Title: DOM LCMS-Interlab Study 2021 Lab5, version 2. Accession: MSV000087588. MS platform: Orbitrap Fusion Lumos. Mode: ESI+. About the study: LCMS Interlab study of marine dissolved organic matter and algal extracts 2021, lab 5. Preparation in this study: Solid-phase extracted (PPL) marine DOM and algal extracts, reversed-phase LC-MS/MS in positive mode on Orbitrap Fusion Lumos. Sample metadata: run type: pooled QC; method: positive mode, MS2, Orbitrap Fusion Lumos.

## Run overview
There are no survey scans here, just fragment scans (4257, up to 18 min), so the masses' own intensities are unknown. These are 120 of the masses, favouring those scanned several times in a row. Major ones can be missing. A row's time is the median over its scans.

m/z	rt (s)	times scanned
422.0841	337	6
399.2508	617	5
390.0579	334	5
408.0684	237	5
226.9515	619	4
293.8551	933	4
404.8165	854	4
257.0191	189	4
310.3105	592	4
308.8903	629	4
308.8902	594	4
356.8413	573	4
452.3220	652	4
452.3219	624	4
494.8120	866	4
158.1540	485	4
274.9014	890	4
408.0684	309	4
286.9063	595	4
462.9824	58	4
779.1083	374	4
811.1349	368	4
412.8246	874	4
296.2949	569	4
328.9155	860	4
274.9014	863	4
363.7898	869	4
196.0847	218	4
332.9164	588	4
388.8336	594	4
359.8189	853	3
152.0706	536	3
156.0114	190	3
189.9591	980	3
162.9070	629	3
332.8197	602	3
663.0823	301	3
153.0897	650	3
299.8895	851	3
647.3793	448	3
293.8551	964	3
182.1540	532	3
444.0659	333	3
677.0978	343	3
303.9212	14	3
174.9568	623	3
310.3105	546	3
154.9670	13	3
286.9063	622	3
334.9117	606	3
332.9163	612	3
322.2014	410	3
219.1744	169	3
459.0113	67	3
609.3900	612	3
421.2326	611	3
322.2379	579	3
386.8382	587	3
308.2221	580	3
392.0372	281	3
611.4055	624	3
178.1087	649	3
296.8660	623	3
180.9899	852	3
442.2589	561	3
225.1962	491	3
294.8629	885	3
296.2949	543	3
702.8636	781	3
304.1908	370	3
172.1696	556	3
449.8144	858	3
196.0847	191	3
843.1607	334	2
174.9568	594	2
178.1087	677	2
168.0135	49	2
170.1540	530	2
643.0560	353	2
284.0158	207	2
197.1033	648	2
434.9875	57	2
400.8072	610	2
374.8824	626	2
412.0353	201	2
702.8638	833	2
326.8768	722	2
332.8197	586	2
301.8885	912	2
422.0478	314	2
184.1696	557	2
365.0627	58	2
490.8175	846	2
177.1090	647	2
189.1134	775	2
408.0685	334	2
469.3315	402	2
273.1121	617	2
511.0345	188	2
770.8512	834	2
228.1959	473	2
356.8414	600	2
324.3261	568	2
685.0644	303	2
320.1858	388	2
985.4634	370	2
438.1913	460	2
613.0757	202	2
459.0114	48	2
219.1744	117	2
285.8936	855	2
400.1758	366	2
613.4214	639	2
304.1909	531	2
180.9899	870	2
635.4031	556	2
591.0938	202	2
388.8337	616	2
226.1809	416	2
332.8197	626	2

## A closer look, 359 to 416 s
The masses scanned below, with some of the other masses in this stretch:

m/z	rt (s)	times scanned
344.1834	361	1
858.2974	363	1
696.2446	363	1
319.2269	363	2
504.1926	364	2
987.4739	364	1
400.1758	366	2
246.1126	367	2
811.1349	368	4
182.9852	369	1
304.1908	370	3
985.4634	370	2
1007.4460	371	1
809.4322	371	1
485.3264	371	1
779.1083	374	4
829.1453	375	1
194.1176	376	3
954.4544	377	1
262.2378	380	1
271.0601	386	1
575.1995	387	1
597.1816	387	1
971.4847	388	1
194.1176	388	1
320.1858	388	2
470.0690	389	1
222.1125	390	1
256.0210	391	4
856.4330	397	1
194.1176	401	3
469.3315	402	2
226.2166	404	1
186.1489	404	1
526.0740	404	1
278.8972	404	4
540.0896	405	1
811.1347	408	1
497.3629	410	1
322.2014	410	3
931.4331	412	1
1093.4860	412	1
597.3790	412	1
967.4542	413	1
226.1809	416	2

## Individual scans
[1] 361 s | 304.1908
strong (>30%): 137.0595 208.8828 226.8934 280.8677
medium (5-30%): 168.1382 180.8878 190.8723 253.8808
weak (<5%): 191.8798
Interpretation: The ion is C18H26NO3+. A better scan would help confirm this. Some main peaks are unassigned, so the spectrum may be mixed.

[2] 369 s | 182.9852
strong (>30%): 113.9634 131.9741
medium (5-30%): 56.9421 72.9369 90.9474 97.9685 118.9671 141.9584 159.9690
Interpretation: Reads as inorganic or metal-containing ion. (p = 0.80)

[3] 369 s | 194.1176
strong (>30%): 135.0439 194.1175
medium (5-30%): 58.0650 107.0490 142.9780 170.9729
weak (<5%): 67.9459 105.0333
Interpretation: Ion C11H16NO2+, likely [M]+ of C11H16NO2; structure open. (p = 0.86).
Assigned peaks:
194.1175 = C11H16NO2+ (precursor)
135.0439 = C8H7O2+ (loss of C3H9N)
107.0490 = C7H7O+ (loss of C4H9NO)
105.0333 = C7H5O+ (loss of C4H11NO)
58.0650 = C3H8N+ (loss of C8H8O2)
Candidates for C11H16NO2 [M]+, with the chance of each:
0.57 (4-carboxyphenyl)methyl-trimethylazanium, C[N+](C)(C)Cc1ccc(C(=O)O)cc1
0.06 (3-carboxyphenyl)methyl-trimethylazanium, C[N+](C)(C)Cc1cccc(C(=O)O)c1
0.37 not listed

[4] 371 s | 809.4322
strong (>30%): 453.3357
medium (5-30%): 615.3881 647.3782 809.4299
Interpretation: Ion C42H65O15+, likely [M+H]+ of C42H64O15; structure open. (p = 0.98).
Assigned peaks:
809.4299 = C42H65O15+ (precursor)
647.3782 = C36H55O10+ (loss of C6H10O5)
615.3881 = C36H55O8+ (loss of C6H10O7)
453.3357 = C30H45O3+
Candidates for C42H64O15 [M+H]+, with the chance of each:
0.11 CC1(C(=O)O)CCC2(C)CCC3(C)C(=CC(=O)C4C5(C)CCC(OC6OC(CO)C(O)C(O)C6OC6OC(C(=O)O)C(O)C(O)C6O)C(C)(C)C5CCC43C)C2C1
0.06 CC1(C(=O)O)CCC2(C)CCC3(C)C(=CC(=O)C4C5(C)CCC(OC6OC(C(=O)O)C(O)C(O)C6OC6OC(CO)C(O)C(O)C6O)C(C)(C)C5CCC43C)C2C1
0.05 CC1(C(=O)OC2OC(CO)C(O)C(O)C2O)CCC2(C)CCC3(C)C(=CC(=O)C4C5(C)CCC(OC6OC(C(=O)O)C(O)C(O)C6O)C(C)(C)C5CCC43C)C2C1 (in silico)
0.78 not listed

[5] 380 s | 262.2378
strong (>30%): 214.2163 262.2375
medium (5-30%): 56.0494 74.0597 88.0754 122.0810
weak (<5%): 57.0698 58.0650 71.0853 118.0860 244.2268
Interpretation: The ion is C14H32NO3+. (p = 0.98).
Assigned peaks:
262.2375 = C14H32NO3+ (precursor)
244.2268 = C14H30NO2+ (loss of H2O)
214.2163 = C13H28NO+ (loss of CH4O2)
122.0810 = C4H12NO3+ (loss of C10H20)
118.0860 = C5H12NO2+ (loss of C9H20O)
88.0754 = C4H10NO+ (loss of C10H22O2)
74.0597 = C3H8NO+ (loss of C11H24O2)
71.0853 = C5H11+ (loss of C9H21NO3)
58.0650 = C3H8N+
57.0698 = C4H9+
56.0494 = C3H6N+

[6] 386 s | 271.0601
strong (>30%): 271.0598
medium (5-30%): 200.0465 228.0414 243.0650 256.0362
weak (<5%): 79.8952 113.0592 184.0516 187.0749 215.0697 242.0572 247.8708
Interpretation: The ion is C15H11O5+. (p = 1.00).
Assigned peaks:
271.0598 = C15H11O5+ (precursor)
256.0362 = C14H8O5+•
243.0650 = C14H11O4+ (loss of CO)
228.0414 = C13H8O4+•
215.0697 = C13H11O3+ (loss of C2O2)
200.0465 = C12H8O3+•
187.0749 = C12H11O2+ (loss of C3O3)

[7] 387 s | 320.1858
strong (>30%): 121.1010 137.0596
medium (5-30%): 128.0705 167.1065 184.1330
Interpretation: Ion C18H26NO4+, likely [M+H]+ of C18H25NO4; structure open. (p = 0.95).
Assigned peaks:
184.1330 = C10H18NO2+ (loss of C8H8O2)
167.1065 = C10H15O2+ (loss of C8H11NO2)
137.0596 = C8H9O2+ (loss of C10H17NO2)
128.0705 = C6H10NO2+ (loss of C12H16O2)
121.1010 = C9H13+ (loss of C9H13NO4)

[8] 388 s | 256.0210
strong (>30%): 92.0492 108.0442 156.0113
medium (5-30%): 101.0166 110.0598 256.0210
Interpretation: [M+H]+, C9H9N3O2S2, N(c1nccs1)S(=O)(=O)c1ccc(N)cc1, Sulfathiazole [level 2].
Assigned peaks:
256.0210 = C9H10N3O2S2+ (precursor)
156.0113 = C6H6NO2S+ (*S(=O)(=O)c1ccc(N)cc1)
110.0598 = C6H8NO+ (loss of C3H2N2OS2)
108.0442 = C6H6NO+ (loss of C3H4N2OS2)
101.0166 = C3H5N2S+ (loss of C6H5NO2S)
92.0492 = C6H6N+ (*c1ccc(N)cc1)

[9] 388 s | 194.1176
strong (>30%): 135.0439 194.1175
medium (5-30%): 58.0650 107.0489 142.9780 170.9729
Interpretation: Ion C11H16NO2+, likely [M]+ of C11H16NO2; structure open. (p = 0.86).
Assigned peaks:
194.1175 = C11H16NO2+ (precursor)
135.0439 = C8H7O2+ (loss of C3H9N)
107.0489 = C7H7O+ (loss of C4H9NO)
58.0650 = C3H8N+ (loss of C8H8O2)
Candidates for C11H16NO2 [M]+, with the chance of each:
0.57 (4-carboxyphenyl)methyl-trimethylazanium, C[N+](C)(C)Cc1ccc(C(=O)O)cc1
0.06 (3-carboxyphenyl)methyl-trimethylazanium, C[N+](C)(C)Cc1cccc(C(=O)O)c1
0.37 not listed

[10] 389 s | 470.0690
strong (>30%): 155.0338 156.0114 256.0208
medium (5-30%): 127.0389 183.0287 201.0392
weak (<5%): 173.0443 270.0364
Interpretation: Ion C18H20N3O8S2+, likely [M+H]+ of C18H19N3O8S2; structure open. (p = 0.91). Class: Benzene and substituted derivatives.
Assigned peaks:
270.0364 = C10H12N3O2S2+
156.0114 = C6H6NO2S+
155.0338 = C7H7O4+
127.0389 = C6H7O3+

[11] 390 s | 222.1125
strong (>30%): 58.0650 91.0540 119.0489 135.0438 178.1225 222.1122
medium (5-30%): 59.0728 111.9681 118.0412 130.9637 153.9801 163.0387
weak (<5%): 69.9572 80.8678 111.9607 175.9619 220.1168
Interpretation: The ion is C12H16NO3+. (p = 1.00).
Assigned peaks:
222.1122 = C12H16NO3+ (precursor)
178.1225 = C11H16NO+ (loss of CO2)
163.0387 = C9H7O3+ (loss of C3H9N)
135.0438 = C8H7O2+ (loss of C4H9NO)
119.0489 = C8H7O+ (loss of C4H9NO2)
118.0412 = C8H6O+•
91.0540 = C7H7+ (loss of C5H9NO3)
58.0650 = C3H8N+ (loss of C9H8O3)

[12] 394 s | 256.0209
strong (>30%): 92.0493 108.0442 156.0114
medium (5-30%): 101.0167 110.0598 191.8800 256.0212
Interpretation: Best structure, with high confidence: Sulfathiazole, Nc1ccc(S(=O)(=O)Nc2nccs2)cc1 (C9H9N3O2S2, [M+H]+). (p = 0.97). Class: Benzene and substituted derivatives.
Assigned peaks:
256.0212 = C9H10N3O2S2+ (precursor)
156.0114 = C6H6NO2S+ (*S(=O)(=O)c1ccc(N)cc1)
110.0598 = C6H8NO+ (loss of C3H2N2OS2)
108.0442 = C6H6NO+ (loss of C3H4N2OS2)
101.0167 = C3H5N2S+ (loss of C6H5NO2S)
92.0493 = C6H6N+ (*c1ccc(N)cc1)
Candidates for C9H9N3O2S2 [M+H]+, with the chance of each:
0.97 Sulfathiazole, Nc1ccc(S(=O)(=O)Nc2nccs2)cc1
0.03 not listed

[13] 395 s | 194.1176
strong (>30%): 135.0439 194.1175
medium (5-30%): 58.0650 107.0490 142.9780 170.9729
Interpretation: Ion C11H16NO2+, likely [M]+ of C11H16NO2; structure open. (p = 0.86).
Assigned peaks:
194.1175 = C11H16NO2+ (precursor)
135.0439 = C8H7O2+ (loss of C3H9N)
107.0490 = C7H7O+ (loss of C4H9NO)
58.0650 = C3H8N+ (loss of C8H8O2)
Candidates for C11H16NO2 [M]+, with the chance of each:
0.57 (4-carboxyphenyl)methyl-trimethylazanium, C[N+](C)(C)Cc1ccc(C(=O)O)cc1
0.06 (3-carboxyphenyl)methyl-trimethylazanium, C[N+](C)(C)Cc1cccc(C(=O)O)c1
0.37 not listed

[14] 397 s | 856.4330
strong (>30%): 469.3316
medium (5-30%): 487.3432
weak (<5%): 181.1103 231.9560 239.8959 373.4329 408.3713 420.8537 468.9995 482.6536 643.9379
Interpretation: Ion C42H66NO17+, likely [M+NH4]+ of C42H62O17; structure open. (p = 0.99).
Assigned peaks:
469.3316 = C30H45O4+
Candidates for C42H62O17 [M+NH4]+, with the chance of each:
0.12 CC12CCC3(C)C(=CC(=O)C4C5(C)CCC(OC6OC(C(=O)O)C(O)C(O)C6OC6OC(C(=O)O)C(O)C(O)C6O)C(C)(C)C5CCC43C)C1CC(C)(C(=O)O)C(O)C2
0.03 CC12CCC(C)(C(=O)O)C(O)C1C1=CC(=O)C3C4(C)CCC(OC5OC(C(=O)O)C(O)C(O)C5OC5OC(C(=O)O)C(O)C(O)C5O)C(C)(C)C4CCC3(C)C1(C)CC2
0.85 not listed

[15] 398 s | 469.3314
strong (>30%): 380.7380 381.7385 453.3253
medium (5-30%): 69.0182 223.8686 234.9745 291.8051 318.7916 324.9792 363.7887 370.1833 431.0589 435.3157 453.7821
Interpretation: The ion is C30H45O4+. A better scan would help confirm this. Some main peaks are unassigned, so the spectrum may be mixed.

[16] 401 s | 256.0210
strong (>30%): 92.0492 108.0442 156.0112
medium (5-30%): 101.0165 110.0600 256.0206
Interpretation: Best structure, with high confidence: Sulfathiazole, Nc1ccc(S(=O)(=O)Nc2nccs2)cc1 (C9H9N3O2S2, [M+H]+). (p = 0.97). Class: Benzene and substituted derivatives.
Assigned peaks:
256.0206 = C9H10N3O2S2+ (precursor)
156.0112 = C6H6NO2S+ (*S(=O)(=O)c1ccc(N)cc1)
110.0600 = C6H8NO+ (loss of C3H2N2OS2)
108.0442 = C6H6NO+ (loss of C3H4N2OS2)
101.0165 = C3H5N2S+ (loss of C6H5NO2S)
92.0492 = C6H6N+ (*c1ccc(N)cc1)
Candidates for C9H9N3O2S2 [M+H]+, with the chance of each:
0.97 Sulfathiazole, Nc1ccc(S(=O)(=O)Nc2nccs2)cc1
0.03 not listed

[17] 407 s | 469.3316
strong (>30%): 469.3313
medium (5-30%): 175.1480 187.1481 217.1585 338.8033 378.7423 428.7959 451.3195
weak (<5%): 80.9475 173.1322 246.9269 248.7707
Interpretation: The ion is C30H45O4+. (p = 1.00).
Assigned peaks:
469.3313 = C30H45O4+ (precursor)
451.3195 = C30H43O3+ (loss of H2O)
217.1585 = C15H21O+
187.1481 = C14H19+
175.1480 = C13H19+
173.1322 = C13H17+

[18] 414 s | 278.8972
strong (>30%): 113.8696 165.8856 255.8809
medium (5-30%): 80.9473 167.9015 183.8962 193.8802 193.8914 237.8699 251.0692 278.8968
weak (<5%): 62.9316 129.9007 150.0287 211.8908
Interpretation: Reads as inorganic or metal-containing ion. (p = 0.80)

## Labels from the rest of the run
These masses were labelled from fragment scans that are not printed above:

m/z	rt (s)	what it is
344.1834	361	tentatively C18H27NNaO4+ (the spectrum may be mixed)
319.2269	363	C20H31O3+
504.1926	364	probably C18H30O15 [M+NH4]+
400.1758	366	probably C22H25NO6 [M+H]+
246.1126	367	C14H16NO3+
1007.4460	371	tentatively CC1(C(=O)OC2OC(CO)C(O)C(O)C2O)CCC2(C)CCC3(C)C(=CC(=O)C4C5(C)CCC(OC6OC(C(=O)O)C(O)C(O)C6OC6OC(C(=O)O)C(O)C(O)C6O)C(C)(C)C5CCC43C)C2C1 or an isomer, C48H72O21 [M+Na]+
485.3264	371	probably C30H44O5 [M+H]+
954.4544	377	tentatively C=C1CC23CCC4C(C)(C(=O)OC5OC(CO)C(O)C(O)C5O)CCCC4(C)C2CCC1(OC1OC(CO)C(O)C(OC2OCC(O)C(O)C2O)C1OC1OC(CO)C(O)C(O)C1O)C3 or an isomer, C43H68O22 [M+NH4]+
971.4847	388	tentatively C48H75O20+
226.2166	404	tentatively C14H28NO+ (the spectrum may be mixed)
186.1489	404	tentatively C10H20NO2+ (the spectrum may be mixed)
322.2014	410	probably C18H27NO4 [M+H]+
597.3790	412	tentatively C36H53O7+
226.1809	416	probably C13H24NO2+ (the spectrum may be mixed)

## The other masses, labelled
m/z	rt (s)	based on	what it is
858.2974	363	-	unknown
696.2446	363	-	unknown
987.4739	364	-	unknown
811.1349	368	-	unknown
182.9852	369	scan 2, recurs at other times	probably an inorganic or metal-containing ion (perhaps background, or a peak's tail)
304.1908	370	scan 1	probably C18H26NO3+ (the spectrum may be mixed)
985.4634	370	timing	probably [M+H]+ of the molecule that gives 1007.4460 (C48H72O21)
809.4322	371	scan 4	probably C42H64O15 [M+H]+
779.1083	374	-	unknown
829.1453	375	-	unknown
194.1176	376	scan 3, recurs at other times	probably C11H16NO2 [M]+ (perhaps background, or a peak's tail)
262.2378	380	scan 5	C14H32NO3+
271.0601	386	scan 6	C15H11O5+
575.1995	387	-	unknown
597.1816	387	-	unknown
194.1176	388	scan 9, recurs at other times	probably C11H16NO2 [M]+ (perhaps background, or a peak's tail)
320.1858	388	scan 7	probably C18H25NO4 [M+H]+
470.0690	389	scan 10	probably C18H19N3O8S2 [M+H]+
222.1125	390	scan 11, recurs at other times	C12H16NO3+ (perhaps background, or a peak's tail)
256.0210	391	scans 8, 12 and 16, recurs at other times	putatively Sulfathiazole, C9H9N3O2S2 [M+H]+, often an added standard (perhaps background, or a peak's tail)
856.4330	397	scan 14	probably C42H62O17 [M+NH4]+
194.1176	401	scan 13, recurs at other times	probably C11H16NO2 [M]+ (perhaps background, or a peak's tail)
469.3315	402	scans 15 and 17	probably C30H45O4+ (the spectrum may be mixed)
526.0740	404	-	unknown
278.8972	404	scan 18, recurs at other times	probably an inorganic or metal-containing ion (perhaps background, or a peak's tail)
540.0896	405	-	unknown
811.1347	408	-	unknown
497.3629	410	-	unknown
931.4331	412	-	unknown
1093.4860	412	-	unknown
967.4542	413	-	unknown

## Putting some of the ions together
- At 371 s, 2 masses probably come from one molecule, tentatively CC1(C(=O)OC2OC(CO)C(O)C(O)C2O)CCC2(C)CCC3(C)C(=CC(=O)C4C5(C)CCC(OC6OC(C(=O)O)C(O)C(O)C6OC6OC(C(=O)O)C(O)C(O)C6O)C(C)(C)C5CCC43C)C2C1 or an isomer (C48H72O21): 1007.4460 [M+Na]+ and 985.4634 [M+H]+.